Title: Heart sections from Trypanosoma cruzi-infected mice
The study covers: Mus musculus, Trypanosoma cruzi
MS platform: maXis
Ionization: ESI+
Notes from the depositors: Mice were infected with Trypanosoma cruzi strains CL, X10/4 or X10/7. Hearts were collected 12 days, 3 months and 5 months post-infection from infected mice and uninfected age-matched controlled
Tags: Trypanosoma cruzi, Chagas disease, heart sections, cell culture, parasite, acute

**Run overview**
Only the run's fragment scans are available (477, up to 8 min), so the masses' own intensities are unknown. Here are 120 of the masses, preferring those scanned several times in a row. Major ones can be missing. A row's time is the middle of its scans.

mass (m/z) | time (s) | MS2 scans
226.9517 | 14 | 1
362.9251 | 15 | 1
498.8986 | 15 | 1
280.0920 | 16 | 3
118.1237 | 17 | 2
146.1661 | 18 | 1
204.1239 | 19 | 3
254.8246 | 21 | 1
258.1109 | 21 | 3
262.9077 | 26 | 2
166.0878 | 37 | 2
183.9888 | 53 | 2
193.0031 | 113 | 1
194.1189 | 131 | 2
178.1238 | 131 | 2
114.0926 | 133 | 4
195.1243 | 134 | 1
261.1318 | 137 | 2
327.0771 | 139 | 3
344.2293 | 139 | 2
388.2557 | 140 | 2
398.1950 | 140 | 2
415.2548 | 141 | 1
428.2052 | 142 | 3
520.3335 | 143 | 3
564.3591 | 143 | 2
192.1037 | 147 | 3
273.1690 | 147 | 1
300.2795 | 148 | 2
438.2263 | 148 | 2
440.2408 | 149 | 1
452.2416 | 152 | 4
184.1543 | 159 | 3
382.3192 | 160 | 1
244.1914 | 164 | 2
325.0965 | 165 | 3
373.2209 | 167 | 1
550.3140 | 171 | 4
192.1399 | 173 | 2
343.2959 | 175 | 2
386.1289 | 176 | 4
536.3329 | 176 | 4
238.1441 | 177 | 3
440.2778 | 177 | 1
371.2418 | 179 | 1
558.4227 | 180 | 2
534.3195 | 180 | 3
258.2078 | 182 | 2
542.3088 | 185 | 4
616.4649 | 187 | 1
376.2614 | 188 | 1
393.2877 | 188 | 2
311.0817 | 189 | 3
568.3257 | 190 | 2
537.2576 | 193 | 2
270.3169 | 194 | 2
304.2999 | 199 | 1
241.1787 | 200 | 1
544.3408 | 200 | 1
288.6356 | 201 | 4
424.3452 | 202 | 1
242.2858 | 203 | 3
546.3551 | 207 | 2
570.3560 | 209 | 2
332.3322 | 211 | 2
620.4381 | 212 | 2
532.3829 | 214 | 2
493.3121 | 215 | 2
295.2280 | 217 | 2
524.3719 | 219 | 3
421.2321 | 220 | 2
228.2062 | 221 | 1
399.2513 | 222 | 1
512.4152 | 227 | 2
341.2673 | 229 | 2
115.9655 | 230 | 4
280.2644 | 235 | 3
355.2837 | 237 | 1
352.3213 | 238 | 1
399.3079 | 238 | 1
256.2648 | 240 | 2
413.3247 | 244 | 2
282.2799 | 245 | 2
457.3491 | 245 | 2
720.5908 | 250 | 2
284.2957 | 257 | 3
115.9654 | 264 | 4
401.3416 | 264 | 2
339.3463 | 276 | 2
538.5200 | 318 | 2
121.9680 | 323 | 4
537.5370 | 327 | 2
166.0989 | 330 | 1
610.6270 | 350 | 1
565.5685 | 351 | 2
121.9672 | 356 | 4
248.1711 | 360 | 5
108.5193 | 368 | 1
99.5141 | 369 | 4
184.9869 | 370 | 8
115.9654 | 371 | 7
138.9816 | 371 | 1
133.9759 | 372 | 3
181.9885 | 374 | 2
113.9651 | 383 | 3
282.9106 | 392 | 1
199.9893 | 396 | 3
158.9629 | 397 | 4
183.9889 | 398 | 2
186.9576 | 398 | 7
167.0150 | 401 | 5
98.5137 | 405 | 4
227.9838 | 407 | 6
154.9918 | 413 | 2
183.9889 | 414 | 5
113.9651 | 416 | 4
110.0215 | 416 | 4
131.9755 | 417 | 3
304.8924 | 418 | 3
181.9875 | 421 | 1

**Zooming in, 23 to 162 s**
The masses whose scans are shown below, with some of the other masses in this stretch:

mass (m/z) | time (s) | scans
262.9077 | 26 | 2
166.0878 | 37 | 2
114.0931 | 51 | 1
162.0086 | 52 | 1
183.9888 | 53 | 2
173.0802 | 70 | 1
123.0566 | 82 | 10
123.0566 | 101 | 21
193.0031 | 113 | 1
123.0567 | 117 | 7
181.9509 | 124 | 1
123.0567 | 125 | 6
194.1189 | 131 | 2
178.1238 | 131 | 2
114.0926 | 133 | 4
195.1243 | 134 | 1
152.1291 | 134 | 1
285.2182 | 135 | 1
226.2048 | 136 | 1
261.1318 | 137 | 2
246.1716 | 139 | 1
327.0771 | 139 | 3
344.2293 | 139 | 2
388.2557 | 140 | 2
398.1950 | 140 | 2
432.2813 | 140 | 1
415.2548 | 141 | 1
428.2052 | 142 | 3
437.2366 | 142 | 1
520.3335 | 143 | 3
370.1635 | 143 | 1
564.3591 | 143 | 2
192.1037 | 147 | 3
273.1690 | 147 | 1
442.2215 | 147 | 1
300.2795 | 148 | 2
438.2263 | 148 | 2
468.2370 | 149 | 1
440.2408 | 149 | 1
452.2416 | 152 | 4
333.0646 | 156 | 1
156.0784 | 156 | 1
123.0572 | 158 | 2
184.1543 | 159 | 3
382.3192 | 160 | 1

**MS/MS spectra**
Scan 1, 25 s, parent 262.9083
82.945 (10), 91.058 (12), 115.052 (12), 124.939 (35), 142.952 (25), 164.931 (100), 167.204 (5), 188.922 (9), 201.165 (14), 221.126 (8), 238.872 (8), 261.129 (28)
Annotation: Likely inorganic or metal-containing ion.

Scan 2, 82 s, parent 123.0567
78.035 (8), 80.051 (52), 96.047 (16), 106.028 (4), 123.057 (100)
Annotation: Peaks explained: 96.047 C5H6NO+, 80.051 C5H6N+, 78.035 C5H4N+. Best structure, with high confidence: Nicotinamide, NC(=O)c1cccnc1 (C6H6N2O, [M+H]+).
Candidates for C6H6N2O [M+H]+, with the chance of each:
  0.90 Nicotinamide, NC(=O)c1cccnc1
  0.10 something else

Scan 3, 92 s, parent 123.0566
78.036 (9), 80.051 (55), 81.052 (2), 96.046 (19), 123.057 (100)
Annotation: Peaks explained: 96.046 C5H6NO+, 80.051 C5H6N+, 78.036 C5H4N+. Best structure, with high confidence: Nicotinamide, NC(=O)c1cccnc1 (C6H6N2O, [M+H]+). Class: Pyridines and derivatives.
Candidates for C6H6N2O [M+H]+, with the chance of each:
  0.91 Nicotinamide, NC(=O)c1cccnc1
  0.09 something else

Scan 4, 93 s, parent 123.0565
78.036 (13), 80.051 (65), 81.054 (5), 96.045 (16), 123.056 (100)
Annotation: Peaks explained: 96.045 C5H6NO+, 80.051 C5H6N+. Best structure, with high confidence: Nicotinamide, NC(=O)c1cccnc1 (C6H6N2O, [M+H]+).
Candidates for C6H6N2O [M+H]+, with the chance of each:
  0.90 Nicotinamide, NC(=O)c1cccnc1
  0.10 something else

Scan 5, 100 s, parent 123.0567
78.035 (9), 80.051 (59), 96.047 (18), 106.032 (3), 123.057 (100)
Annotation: Fragment formulas: 96.047 C5H6NO+, 80.051 C5H6N+, 78.035 C5H4N+. Best structure, with high confidence: Nicotinamide, NC(=O)c1cccnc1 (C6H6N2O, [M+H]+). Class: Pyridines and derivatives.
Candidates for C6H6N2O [M+H]+, with the chance of each:
  0.90 Nicotinamide, NC(=O)c1cccnc1
  0.10 something else

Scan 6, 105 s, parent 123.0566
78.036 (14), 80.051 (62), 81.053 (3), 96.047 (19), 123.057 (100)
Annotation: Peaks explained: 96.047 C5H6NO+, 80.051 C5H6N+. Best structure, with high confidence: Nicotinamide, NC(=O)c1cccnc1 (C6H6N2O, [M+H]+). Class: Pyridines and derivatives.
Candidates for C6H6N2O [M+H]+, with the chance of each:
  0.91 Nicotinamide, NC(=O)c1cccnc1
  0.09 something else

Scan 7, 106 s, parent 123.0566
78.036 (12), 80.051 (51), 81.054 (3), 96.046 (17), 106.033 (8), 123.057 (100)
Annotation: Best structure, with high confidence: Nicotinamide, NC(=O)c1cccnc1 (C6H6N2O, [M+H]+).
Candidates for C6H6N2O [M+H]+, with the chance of each:
  0.91 Nicotinamide, NC(=O)c1cccnc1
  0.09 something else

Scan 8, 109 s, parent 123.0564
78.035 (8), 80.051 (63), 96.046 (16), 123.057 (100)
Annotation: Peaks explained: 96.046 C5H6NO+, 80.051 C5H6N+. Best structure, with high confidence: Nicotinamide, NC(=O)c1cccnc1 (C6H6N2O, [M+H]+).
Candidates for C6H6N2O [M+H]+, with the chance of each:
  0.90 Nicotinamide, NC(=O)c1cccnc1
  0.10 something else

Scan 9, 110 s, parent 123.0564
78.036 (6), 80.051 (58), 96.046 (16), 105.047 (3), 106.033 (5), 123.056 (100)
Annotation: Fragment formulas: 96.046 C5H6NO+, 80.051 C5H6N+. Best structure, with high confidence: Nicotinamide, NC(=O)c1cccnc1 (C6H6N2O, [M+H]+). Class: Pyridines and derivatives.
Candidates for C6H6N2O [M+H]+, with the chance of each:
  0.91 Nicotinamide, NC(=O)c1cccnc1
  0.09 something else

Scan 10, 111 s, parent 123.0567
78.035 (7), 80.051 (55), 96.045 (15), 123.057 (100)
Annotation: Losses: CHN (hydrogen cyanide) to 96.045, CHNO (isocyanic acid) to 80.051. [M+H]+, C6H6N2O, NC(=O)c1cccnc1, Nicotinamide [level 2] Could also be Isonicotinamide (NC(=O)c1ccncc1). Compound class: Pyridines and derivatives.

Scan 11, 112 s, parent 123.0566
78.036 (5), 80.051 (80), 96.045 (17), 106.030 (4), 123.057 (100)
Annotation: Fragment formulas: 106.030 C6H4NO+, 96.045 C5H6NO+, 80.051 C5H6N+, 78.036 C5H4N+. Best structure, with high confidence: Nicotinamide, NC(=O)c1cccnc1 (C6H6N2O, [M+H]+).
Candidates for C6H6N2O [M+H]+, with the chance of each:
  0.90 Nicotinamide, NC(=O)c1cccnc1
  0.10 something else

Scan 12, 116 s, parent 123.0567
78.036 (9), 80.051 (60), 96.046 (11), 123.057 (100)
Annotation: Fragments: 96.046 C5H6NO+, 80.051 C5H6N+. Best structure, with high confidence: Nicotinamide, NC(=O)c1cccnc1 (C6H6N2O, [M+H]+).
Candidates for C6H6N2O [M+H]+, with the chance of each:
  0.90 Nicotinamide, NC(=O)c1cccnc1
  0.10 something else

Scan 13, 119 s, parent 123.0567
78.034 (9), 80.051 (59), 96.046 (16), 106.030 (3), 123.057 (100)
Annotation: Fragment formulas: 106.030 C6H4NO+, 96.046 C5H6NO+, 80.051 C5H6N+, 78.034 C5H4N+. Best structure, with high confidence: Nicotinamide, NC(=O)c1cccnc1 (C6H6N2O, [M+H]+). Class: Pyridines and derivatives.
Candidates for C6H6N2O [M+H]+, with the chance of each:
  0.90 Nicotinamide, NC(=O)c1cccnc1
  0.10 something else

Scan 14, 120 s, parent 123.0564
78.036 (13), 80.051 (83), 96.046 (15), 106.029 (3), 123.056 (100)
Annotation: Assigned ions: 106.029 C6H4NO+, 96.046 C5H6NO+, 80.051 C5H6N+, 78.036 C5H4N+. Best structure, with high confidence: Nicotinamide, NC(=O)c1cccnc1 (C6H6N2O, [M+H]+). Class: Pyridines and derivatives.
Candidates for C6H6N2O [M+H]+, with the chance of each:
  0.90 Nicotinamide, NC(=O)c1cccnc1
  0.10 something else

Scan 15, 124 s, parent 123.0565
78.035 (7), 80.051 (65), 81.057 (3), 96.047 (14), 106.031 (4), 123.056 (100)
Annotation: Assigned ions: 106.031 C6H4NO+, 96.047 C5H6NO+, 80.051 C5H6N+, 78.035 C5H4N+. The ion is C6H7N2O+. Class: Pyridines and derivatives.

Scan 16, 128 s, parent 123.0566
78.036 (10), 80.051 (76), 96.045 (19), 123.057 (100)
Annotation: Fragment formulas: 96.045 C5H6NO+, 80.051 C5H6N+. Best structure, with high confidence: Nicotinamide, NC(=O)c1cccnc1 (C6H6N2O, [M+H]+).
Candidates for C6H6N2O [M+H]+, with the chance of each:
  0.90 Nicotinamide, NC(=O)c1cccnc1
  0.10 something else

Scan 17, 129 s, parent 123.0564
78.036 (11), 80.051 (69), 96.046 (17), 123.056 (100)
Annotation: Assigned product ions: 96.046 C5H6NO+, 80.051 C5H6N+, 78.036 C5H4N+. Best structure, with high confidence: Nicotinamide, NC(=O)c1cccnc1 (C6H6N2O, [M+H]+).
Candidates for C6H6N2O [M+H]+, with the chance of each:
  0.90 Nicotinamide, NC(=O)c1cccnc1
  0.10 something else

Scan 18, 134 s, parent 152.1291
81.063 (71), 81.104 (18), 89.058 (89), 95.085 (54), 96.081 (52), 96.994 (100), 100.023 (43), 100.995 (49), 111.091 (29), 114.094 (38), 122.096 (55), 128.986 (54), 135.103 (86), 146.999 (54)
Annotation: Precursor loses NH3 to 135.103. Fragments with one fitting formula: 135.103 C6H15O3+. No confident formula. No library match.

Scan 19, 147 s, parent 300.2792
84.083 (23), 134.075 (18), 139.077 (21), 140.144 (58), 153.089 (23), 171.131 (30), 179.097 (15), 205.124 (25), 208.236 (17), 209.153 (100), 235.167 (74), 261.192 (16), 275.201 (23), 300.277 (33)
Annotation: Fragments with one fitting formula: 84.083 C5H10N+. Commonly read as 84.083 (lysine or pipecolate immonium), though other structures fit. No confident formula. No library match.

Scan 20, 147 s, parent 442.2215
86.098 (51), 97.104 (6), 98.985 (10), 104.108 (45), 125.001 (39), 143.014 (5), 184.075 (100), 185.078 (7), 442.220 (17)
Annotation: Assigned ions: 184.075 C5H15NO4P+, 125.001 C2H6O4P+, 104.108 C5H14NO+, 98.985 H4O4P+, 86.098 C5H12N+. C18H37NO9P+; most likely C18H36NO9P as [M+H]+. No structure assigned. Class: Glycerophospholipids.

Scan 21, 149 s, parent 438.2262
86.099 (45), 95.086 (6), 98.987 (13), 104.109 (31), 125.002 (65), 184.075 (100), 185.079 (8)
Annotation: Assigned ions: 184.075 C5H15NO4P+, 125.002 C2H6O4P+, 104.109 C5H14NO+, 86.099 C5H12N+. C19H37NO8P+; most likely C19H36NO8P as [M+H]+. No structure assigned. Class: Glycerophospholipids.

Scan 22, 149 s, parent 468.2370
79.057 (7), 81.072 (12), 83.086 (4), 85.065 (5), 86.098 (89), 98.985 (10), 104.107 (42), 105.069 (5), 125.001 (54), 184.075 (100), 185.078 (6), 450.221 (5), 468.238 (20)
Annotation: Assigned ions: 184.075 C5H15NO4P+, 125.001 C2H6O4P+, 104.107 C5H14NO+, 98.985 H4O4P+, 86.098 C5H12N+, 81.072 C6H9+. A weak lead: LPC 12:2;O2, C20H38NO9P, [M+H]+.

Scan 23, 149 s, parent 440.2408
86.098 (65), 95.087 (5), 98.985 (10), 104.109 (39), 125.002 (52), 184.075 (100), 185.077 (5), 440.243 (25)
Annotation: Peaks explained: 184.075 C5H15NO4P+, 125.002 C2H6O4P+, 86.098 C5H12N+. A weak lead: PC 11:0, C19H38NO8P, [M+H]+.

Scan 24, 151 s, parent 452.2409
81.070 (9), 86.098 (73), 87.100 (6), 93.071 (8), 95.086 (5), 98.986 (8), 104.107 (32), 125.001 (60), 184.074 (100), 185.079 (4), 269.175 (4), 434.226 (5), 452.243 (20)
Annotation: Peaks explained: 184.074 C5H15NO4P+, 125.001 C2H6O4P+, 104.107 C5H14NO+, 98.986 H4O4P+, 86.098 C5H12N+, 81.070 C6H9+. C20H39NO8P+; most likely C20H38NO8P as [M+H]+. No structure assigned. Class: Glycerophospholipids.

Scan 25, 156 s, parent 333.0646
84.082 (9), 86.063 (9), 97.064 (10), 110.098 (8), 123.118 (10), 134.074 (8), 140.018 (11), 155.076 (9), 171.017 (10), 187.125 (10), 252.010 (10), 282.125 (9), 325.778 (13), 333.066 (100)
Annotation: The ion is C12H14N4NaO4S+. Class: Benzene and substituted derivatives. Another ion of the same compound would help confirm this.

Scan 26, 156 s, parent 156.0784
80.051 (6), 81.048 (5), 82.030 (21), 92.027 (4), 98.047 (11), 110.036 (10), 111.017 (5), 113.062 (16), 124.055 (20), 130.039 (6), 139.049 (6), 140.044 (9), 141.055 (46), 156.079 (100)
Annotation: Tentative composition C6H10N3O2+. This scan alone may not settle the call.
Candidates for C6H9N3O2 [M+H]+, with the chance of each:
  0.32 4-Amino-2,6-dimethoxypyrimidine, COc1cc(N)nc(OC)n1
  0.03 4,6-dimethoxypyrimidin-2-amine, COc1cc(OC)nc(N)n1
  0.65 something else

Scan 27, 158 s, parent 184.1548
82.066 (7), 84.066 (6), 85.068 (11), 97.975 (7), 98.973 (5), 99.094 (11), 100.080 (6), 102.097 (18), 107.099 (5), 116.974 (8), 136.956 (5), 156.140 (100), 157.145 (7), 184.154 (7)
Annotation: Likely inorganic or metal-containing ion. This scan alone may not settle the call.

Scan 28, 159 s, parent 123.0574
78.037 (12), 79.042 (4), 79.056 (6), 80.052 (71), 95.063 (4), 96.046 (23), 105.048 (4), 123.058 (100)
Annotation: Precursor loses HNCO to 80.052, CH3NO to 78.037. Fragments with one fitting formula: 80.052 C5H6N+, 79.056 C6H7+. No confident formula. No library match.

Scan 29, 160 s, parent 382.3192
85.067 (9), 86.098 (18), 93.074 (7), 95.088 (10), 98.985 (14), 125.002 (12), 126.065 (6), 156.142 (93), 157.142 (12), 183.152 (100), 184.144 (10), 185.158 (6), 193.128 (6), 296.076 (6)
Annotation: Tentative composition C20H40N5O2+. Another ion of the same compound would help confirm this.

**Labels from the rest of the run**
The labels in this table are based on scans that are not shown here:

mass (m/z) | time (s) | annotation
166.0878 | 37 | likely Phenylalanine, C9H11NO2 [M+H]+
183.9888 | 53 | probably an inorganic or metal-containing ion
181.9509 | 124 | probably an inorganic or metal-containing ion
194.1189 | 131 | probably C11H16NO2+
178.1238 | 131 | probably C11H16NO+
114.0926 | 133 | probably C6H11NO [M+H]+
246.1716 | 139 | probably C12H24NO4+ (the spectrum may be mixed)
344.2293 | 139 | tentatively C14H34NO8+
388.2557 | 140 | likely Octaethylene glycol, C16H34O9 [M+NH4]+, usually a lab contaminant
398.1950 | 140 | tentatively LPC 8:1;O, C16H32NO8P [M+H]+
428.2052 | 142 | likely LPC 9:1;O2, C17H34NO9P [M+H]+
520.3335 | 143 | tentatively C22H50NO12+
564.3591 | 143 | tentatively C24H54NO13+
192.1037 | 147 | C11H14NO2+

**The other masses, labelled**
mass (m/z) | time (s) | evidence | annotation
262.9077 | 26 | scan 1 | probably an inorganic or metal-containing ion
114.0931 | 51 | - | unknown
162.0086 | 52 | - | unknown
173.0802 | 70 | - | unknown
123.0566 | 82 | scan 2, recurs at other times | Nicotinamide, C6H6N2O [M+H]+ (perhaps background, or a peak's tail)
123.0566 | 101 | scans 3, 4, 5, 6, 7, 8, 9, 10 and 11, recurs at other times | Nicotinamide, C6H6N2O [M+H]+ (perhaps background, or a peak's tail)
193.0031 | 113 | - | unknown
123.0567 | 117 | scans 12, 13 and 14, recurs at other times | Nicotinamide, C6H6N2O [M+H]+ (perhaps background, or a peak's tail)
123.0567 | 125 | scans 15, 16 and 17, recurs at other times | Nicotinamide, C6H6N2O [M+H]+ (perhaps background, or a peak's tail)
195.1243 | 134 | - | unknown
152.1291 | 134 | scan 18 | unknown
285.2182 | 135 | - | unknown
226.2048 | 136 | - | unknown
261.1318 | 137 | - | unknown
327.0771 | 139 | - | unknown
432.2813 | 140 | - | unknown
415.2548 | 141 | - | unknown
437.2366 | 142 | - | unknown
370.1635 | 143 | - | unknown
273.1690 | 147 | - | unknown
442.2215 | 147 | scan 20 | probably C18H36NO9P [M+H]+
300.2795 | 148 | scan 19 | unknown
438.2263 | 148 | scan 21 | probably C19H36NO8P [M+H]+
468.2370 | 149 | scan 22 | tentatively LPC 12:2;O2, C20H38NO9P [M+H]+
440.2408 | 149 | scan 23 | tentatively PC 11:0, C19H38NO8P [M+H]+
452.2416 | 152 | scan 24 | probably C20H38NO8P [M+H]+
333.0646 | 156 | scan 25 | probably C12H14N4NaO4S+
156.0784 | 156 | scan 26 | tentatively C6H10N3O2+
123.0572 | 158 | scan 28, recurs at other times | unknown (perhaps background, or a peak's tail)
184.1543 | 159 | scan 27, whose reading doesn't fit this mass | unknown
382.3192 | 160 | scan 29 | tentatively C20H40N5O2+